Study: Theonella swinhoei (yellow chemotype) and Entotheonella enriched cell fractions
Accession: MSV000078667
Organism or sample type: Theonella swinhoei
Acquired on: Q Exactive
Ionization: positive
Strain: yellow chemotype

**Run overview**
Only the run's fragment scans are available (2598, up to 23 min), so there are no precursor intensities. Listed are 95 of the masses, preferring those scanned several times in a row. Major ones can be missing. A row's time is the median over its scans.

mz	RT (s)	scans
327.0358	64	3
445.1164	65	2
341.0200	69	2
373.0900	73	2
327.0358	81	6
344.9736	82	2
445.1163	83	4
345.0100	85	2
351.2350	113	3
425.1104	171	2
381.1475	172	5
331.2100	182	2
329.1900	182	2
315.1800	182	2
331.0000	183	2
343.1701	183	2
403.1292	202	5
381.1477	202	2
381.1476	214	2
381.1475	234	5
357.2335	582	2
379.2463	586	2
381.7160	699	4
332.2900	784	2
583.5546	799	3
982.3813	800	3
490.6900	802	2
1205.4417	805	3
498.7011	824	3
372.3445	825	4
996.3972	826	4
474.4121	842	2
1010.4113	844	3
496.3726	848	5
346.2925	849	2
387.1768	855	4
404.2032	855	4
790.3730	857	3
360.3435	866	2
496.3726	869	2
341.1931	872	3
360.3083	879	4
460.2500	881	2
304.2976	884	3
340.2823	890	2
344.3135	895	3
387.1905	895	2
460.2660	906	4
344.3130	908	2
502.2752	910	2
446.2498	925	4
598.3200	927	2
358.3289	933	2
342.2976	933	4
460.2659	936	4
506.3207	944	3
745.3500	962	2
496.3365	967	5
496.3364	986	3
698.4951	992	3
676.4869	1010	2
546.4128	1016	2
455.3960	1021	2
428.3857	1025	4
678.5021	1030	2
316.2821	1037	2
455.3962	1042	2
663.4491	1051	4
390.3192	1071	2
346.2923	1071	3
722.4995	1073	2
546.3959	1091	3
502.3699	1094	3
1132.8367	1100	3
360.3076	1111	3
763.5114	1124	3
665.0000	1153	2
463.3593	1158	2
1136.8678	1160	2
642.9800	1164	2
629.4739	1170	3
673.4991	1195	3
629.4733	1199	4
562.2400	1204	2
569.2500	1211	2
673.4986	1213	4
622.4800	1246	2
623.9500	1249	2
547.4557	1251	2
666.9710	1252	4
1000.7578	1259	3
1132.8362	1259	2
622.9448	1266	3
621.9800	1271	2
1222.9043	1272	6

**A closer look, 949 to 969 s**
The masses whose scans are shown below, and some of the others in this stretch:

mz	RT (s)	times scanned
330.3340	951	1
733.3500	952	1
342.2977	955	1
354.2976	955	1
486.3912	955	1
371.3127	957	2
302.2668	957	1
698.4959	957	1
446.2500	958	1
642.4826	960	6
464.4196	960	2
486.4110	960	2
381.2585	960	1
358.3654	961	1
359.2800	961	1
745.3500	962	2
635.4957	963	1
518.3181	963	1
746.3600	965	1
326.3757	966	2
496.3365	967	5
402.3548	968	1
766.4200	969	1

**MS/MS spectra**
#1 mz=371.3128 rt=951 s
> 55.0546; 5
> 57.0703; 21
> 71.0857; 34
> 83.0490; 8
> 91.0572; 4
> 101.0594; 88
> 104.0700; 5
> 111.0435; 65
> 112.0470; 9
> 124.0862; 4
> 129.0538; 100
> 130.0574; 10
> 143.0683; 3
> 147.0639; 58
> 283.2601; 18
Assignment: Di(2-ethylhexyl) adipate, C22H42O4, [M+H]+, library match (level 2). SMILES CCCCC(CC)COC(=O)CCCCC(=O)OCC(CC)CCCC.
Fragment ions: 147.0639 = C6H11O4+; 129.0538 = C6H9O3+; 111.0435 = C6H7O2+; 101.0594 = C5H9O2+; 83.0490 = C5H7O+; 71.0857 = C5H11+; 57.0703 = C4H9+; 55.0546 = C4H7+

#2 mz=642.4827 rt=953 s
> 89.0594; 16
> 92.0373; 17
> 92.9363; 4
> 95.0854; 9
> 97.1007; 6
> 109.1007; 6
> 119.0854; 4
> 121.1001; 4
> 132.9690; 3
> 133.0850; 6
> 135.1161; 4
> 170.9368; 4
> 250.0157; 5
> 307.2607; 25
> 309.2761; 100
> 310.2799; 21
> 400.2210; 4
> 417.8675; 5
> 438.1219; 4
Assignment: Ranked ion formulas (unconfirmed): C36H69NO6P+ 0.27. Fragments with one fitting formula: 133.0850 C6H13O3+, 109.1007 C8H13+, 97.1007 C7H13+, 95.0854 C7H11+, 89.0594 C4H9O2+. Commonly read as 89.0594 (polyethylene glycol unit), though other structures fit.

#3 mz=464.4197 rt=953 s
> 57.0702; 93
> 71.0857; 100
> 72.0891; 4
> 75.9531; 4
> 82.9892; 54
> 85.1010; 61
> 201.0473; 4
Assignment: Ranked ion formulas (unconfirmed): C33H54N+ 0.19. Fragments with one fitting formula: 85.1010 C6H13+, 71.0857 C5H11+, 57.0702 C4H9+.

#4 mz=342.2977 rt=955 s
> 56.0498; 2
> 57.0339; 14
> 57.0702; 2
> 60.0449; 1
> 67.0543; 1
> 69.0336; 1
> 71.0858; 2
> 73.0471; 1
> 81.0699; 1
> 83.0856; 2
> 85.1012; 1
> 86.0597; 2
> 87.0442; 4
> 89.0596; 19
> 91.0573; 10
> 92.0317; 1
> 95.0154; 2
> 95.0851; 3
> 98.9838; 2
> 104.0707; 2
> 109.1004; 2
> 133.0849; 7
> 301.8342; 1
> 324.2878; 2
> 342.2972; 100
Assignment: The ion is C20H40NO3+.
Fragment ions: 342.2972 = C20H40NO3+ (precursor); 324.2878 = C20H38NO2+ loss of H2O; 109.1004 = C8H13+; 104.0707 = C4H10NO2+; 95.0851 = C7H11+; 87.0442 = C4H7O2+; 86.0597 = C4H8NO+; 85.1012 = C6H13+; 83.0856 = C6H11+; 81.0699 = C6H9+; 71.0858 = C5H11+; 69.0336 = C4H5O+; 67.0543 = C5H7+; 60.0449 = C2H6NO+; 57.0702 = C4H9+; 57.0339 = C3H5O+; 56.0498 = C3H6N+

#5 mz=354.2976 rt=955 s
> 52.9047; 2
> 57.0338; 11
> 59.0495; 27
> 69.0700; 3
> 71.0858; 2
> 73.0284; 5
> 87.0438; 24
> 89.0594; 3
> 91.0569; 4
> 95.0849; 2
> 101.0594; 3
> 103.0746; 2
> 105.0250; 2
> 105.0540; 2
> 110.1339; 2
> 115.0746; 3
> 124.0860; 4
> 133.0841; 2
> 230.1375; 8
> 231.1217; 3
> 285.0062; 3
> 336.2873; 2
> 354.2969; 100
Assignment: The ion is C21H40NO3+.
Fragment ions: 354.2969 = C21H40NO3+ (precursor); 336.2873 = C21H38NO2+ loss of H2O; 115.0746 = C6H11O2+; 105.0540 = C4H9O3+; 103.0746 = C5H11O2+; 101.0594 = C5H9O2+; 95.0849 = C7H11+; 87.0438 = C4H7O2+; 73.0284 = C3H5O2+; 71.0858 = C5H11+; 69.0700 = C5H9+; 59.0495 = C3H7O+; 57.0338 = C3H5O+

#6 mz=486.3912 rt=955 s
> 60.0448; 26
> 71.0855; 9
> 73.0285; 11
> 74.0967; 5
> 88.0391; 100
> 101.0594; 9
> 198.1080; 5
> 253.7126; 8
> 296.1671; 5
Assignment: Ion C31H52NO3+; neutral C31H51NO3, RDBE 7; structure open.
Fragment ions: 101.0594 = C5H9O2+; 88.0391 = C3H6NO2+; 74.0967 = C4H12N+; 73.0285 = C3H5O2+; 71.0855 = C5H11+; 60.0448 = C2H6NO+

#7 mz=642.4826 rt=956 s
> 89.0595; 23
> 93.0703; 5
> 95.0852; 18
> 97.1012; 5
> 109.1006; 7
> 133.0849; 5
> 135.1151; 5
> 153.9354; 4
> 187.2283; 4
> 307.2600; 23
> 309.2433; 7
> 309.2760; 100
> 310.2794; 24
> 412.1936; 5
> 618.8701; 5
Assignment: Ranked ion formulas (unconfirmed): C43H64NO3+ 0.37. Fragments with one fitting formula: 109.1006 C8H13+, 97.1012 C7H13+, 95.0852 C7H11+, 89.0595 C4H9O2+. Commonly read as 89.0595 (polyethylene glycol unit), though other structures fit.

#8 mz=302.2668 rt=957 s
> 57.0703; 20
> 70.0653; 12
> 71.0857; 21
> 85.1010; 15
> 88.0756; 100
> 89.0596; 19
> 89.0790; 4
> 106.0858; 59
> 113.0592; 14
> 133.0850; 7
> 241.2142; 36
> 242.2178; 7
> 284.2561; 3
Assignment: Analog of Lauryl diethanolamide (CCCCCCCCCCCC(=O)N(CCO)CCO); mass difference +14.0157, +CH2. Likely C17H35NO3, observed as [M+H]+. Most simply one more CH2 (methylated form or homolog), position undetermined. The scaffold is a hypothesis.
Fragment ions: 284.2561 = C17H34NO2+ loss of H2O; 241.2142 = C15H29O2+ loss of C2H7NO; 106.0858 = C4H12NO2+ loss of C13H24O; 88.0756 = C4H10NO+; 85.1010 = C6H13+; 71.0857 = C5H11+; 70.0653 = C4H8N+; 57.0703 = C4H9+

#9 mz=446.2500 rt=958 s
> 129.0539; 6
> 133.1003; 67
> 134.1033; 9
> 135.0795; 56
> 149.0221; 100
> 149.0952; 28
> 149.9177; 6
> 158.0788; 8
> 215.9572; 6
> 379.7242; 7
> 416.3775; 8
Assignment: Ion formula probably C25H36NO6+.
Fragment ions: 149.0952 = C10H13O+; 149.0221 = C8H5O3+; 135.0795 = C9H11O+; 133.1003 = C10H13+; 129.0539 = C6H9O3+

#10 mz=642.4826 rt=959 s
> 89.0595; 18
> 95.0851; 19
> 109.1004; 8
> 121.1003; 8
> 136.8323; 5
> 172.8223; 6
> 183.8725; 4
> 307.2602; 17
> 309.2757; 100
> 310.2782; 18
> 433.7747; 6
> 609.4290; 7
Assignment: Ranked ion formulas (unconfirmed): C43H64NO3+ 0.45. Fragments with one fitting formula: 121.1003 C9H13+, 109.1004 C8H13+, 95.0851 C7H11+, 89.0595 C4H9O2+. Commonly read as 89.0595 (polyethylene glycol unit), though other structures fit.

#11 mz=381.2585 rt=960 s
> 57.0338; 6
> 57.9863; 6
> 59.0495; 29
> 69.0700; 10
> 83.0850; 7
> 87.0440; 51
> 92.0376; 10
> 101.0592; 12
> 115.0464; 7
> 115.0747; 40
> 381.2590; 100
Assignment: Ranked ion formulas (unconfirmed): C18H41N2O2S2+ 0.31; C20H38NaO5+ 0.14. Fragments with one fitting formula: 115.0747 C6H11O2+, 101.0592 C5H9O2+, 87.0440 C4H7O2+, 83.0850 C6H11+, 69.0700 C5H9+, 59.0495 C3H7O+, 57.0338 C3H5O+.

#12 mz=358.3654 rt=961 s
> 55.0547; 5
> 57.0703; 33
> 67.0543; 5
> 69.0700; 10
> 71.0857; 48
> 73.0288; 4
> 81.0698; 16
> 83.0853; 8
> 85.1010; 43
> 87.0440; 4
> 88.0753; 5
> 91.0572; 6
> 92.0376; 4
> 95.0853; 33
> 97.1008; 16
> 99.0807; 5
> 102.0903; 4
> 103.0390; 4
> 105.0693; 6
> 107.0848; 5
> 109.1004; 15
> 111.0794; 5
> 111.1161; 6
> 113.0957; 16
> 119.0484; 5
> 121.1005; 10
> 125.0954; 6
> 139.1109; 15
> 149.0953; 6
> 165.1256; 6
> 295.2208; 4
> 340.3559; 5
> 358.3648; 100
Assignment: Likely formula C22H44O2 ([M+NH4]+, ion C22H48NO2+).
Fragment ions: 358.3648 = C22H48NO2+ (precursor); 340.3559 = C22H46NO+ loss of H2O; 139.1109 = C9H15O+; 125.0954 = C8H13O+; 121.1005 = C9H13+; 113.0957 = C7H13O+; 111.1161 = C8H15+; 111.0794 = C7H11O+; 109.1004 = C8H13+; 107.0848 = C8H11+; 99.0807 = C6H11O+; 97.1008 = C7H13+; 95.0853 = C7H11+; 87.0440 = C4H7O2+; 85.1010 = C6H13+; 83.0853 = C6H11+; 81.0698 = C6H9+; 73.0288 = C3H5O2+; 71.0857 = C5H11+; 69.0700 = C5H9+; 67.0543 = C5H7+; 57.0703 = C4H9+; 55.0547 = C4H7+

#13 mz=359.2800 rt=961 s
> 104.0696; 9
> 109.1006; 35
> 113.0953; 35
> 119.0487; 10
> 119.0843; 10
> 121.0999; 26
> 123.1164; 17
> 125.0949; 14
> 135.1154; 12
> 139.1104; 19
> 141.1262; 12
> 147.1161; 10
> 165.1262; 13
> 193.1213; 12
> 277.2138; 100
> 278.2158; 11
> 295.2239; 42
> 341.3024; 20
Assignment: Fragments with one fitting formula: 147.1161 C11H15+, 135.1154 C10H15+, 123.1164 C9H15+, 121.0999 C9H13+, 119.0843 C9H11+, 113.0953 C7H13O+, 109.1006 C8H13+, 104.0696 C4H10NO2+.

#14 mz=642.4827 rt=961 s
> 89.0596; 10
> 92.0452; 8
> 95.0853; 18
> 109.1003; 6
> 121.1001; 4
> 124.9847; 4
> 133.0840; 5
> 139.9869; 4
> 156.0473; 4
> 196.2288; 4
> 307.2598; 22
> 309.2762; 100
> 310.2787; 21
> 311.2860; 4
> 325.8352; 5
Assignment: Fragments with one fitting formula: 109.1003 C8H13+, 95.0853 C7H11+, 89.0596 C4H9O2+.

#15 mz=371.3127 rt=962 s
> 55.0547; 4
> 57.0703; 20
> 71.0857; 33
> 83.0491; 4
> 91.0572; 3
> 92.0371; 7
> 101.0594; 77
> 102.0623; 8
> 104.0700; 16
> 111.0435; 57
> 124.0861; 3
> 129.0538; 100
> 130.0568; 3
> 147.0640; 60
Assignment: Putatively Di(2-ethylhexyl) adipate (C22H42O4, [M+H]+): CCCCC(CC)COC(=O)CCCCC(=O)OCC(CC)CCCC.
Fragment ions: 147.0640 = C6H11O4+; 129.0538 = C6H9O3+; 111.0435 = C6H7O2+; 101.0594 = C5H9O2+; 83.0491 = C5H7O+; 71.0857 = C5H11+; 57.0703 = C4H9+; 55.0547 = C4H7+

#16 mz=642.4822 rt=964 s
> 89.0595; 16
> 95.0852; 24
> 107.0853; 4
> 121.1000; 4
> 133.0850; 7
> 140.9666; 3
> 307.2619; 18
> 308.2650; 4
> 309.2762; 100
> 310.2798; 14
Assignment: Fragments with one fitting formula: 95.0852 C7H11+, 89.0595 C4H9O2+. Commonly read as 89.0595 (polyethylene glycol unit), though other structures fit.

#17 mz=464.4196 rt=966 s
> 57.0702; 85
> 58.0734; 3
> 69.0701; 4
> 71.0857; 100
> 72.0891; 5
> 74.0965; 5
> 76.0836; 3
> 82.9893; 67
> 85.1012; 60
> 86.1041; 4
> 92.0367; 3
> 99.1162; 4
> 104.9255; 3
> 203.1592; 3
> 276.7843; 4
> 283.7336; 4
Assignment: Ion formula probably C26H59NO3P+. Another ion of the same compound would help confirm this.
Fragment ions: 85.1012 = C6H13+; 82.9893 = H4O3P+; 71.0857 = C5H11+; 69.0701 = C5H9+; 57.0702 = C4H9+

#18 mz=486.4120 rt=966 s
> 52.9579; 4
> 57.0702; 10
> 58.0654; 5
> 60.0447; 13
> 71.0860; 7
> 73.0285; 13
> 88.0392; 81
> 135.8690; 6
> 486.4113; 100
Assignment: The ion is best explained as C28H56NO5+.
Fragment ions: 486.4113 = C28H56NO5+ (precursor); 88.0392 = C3H6NO2+; 73.0285 = C3H5O2+; 71.0860 = C5H11+; 60.0447 = C2H6NO+; 58.0654 = C3H8N+; 57.0702 = C4H9+

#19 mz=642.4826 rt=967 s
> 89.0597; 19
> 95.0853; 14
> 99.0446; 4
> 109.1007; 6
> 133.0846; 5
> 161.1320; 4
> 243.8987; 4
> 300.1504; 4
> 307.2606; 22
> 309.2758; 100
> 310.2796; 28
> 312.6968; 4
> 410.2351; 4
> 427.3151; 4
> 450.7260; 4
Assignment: Ranked ion formulas (unconfirmed): C43H64NO3+ 0.36. Fragments with one fitting formula: 109.1007 C8H13+, 95.0853 C7H11+, 89.0597 C4H9O2+. Commonly read as 89.0597 (polyethylene glycol unit), though other structures fit.

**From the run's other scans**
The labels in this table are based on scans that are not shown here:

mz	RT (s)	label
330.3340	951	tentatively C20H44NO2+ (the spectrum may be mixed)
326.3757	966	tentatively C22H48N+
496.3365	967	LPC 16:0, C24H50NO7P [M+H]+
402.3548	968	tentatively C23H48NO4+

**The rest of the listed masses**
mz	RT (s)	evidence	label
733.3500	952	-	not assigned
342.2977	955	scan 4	C20H40NO3+
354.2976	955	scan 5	C21H40NO3+
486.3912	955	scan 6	C31H52NO3+
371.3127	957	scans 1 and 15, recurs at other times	putatively Di(2-ethylhexyl) adipate, C22H42O4 [M+H]+, usually a lab contaminant (perhaps background, or a peak's tail)
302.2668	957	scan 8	probably C17H35NO3 [M+H]+
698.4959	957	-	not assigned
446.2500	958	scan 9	tentatively C25H36NO6+
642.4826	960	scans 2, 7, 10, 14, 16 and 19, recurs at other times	not assigned (perhaps background, or a peak's tail)
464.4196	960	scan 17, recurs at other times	tentatively C26H59NO3P+ (perhaps background, or a peak's tail)
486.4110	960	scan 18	C28H56NO5+
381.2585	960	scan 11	not assigned
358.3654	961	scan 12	probably C22H44O2 [M+NH4]+
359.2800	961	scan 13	not assigned
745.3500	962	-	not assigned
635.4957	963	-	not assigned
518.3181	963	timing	probably [M+Na]+ of the molecule that gives 496.3365 (LPC 16:0)
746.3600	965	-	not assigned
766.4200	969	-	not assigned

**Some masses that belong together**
- At 967 s, 2 masses probably come from one molecule, LPC 16:0 (C24H50NO7P): 496.3365 [M+H]+ and 518.3181 [M+Na]+.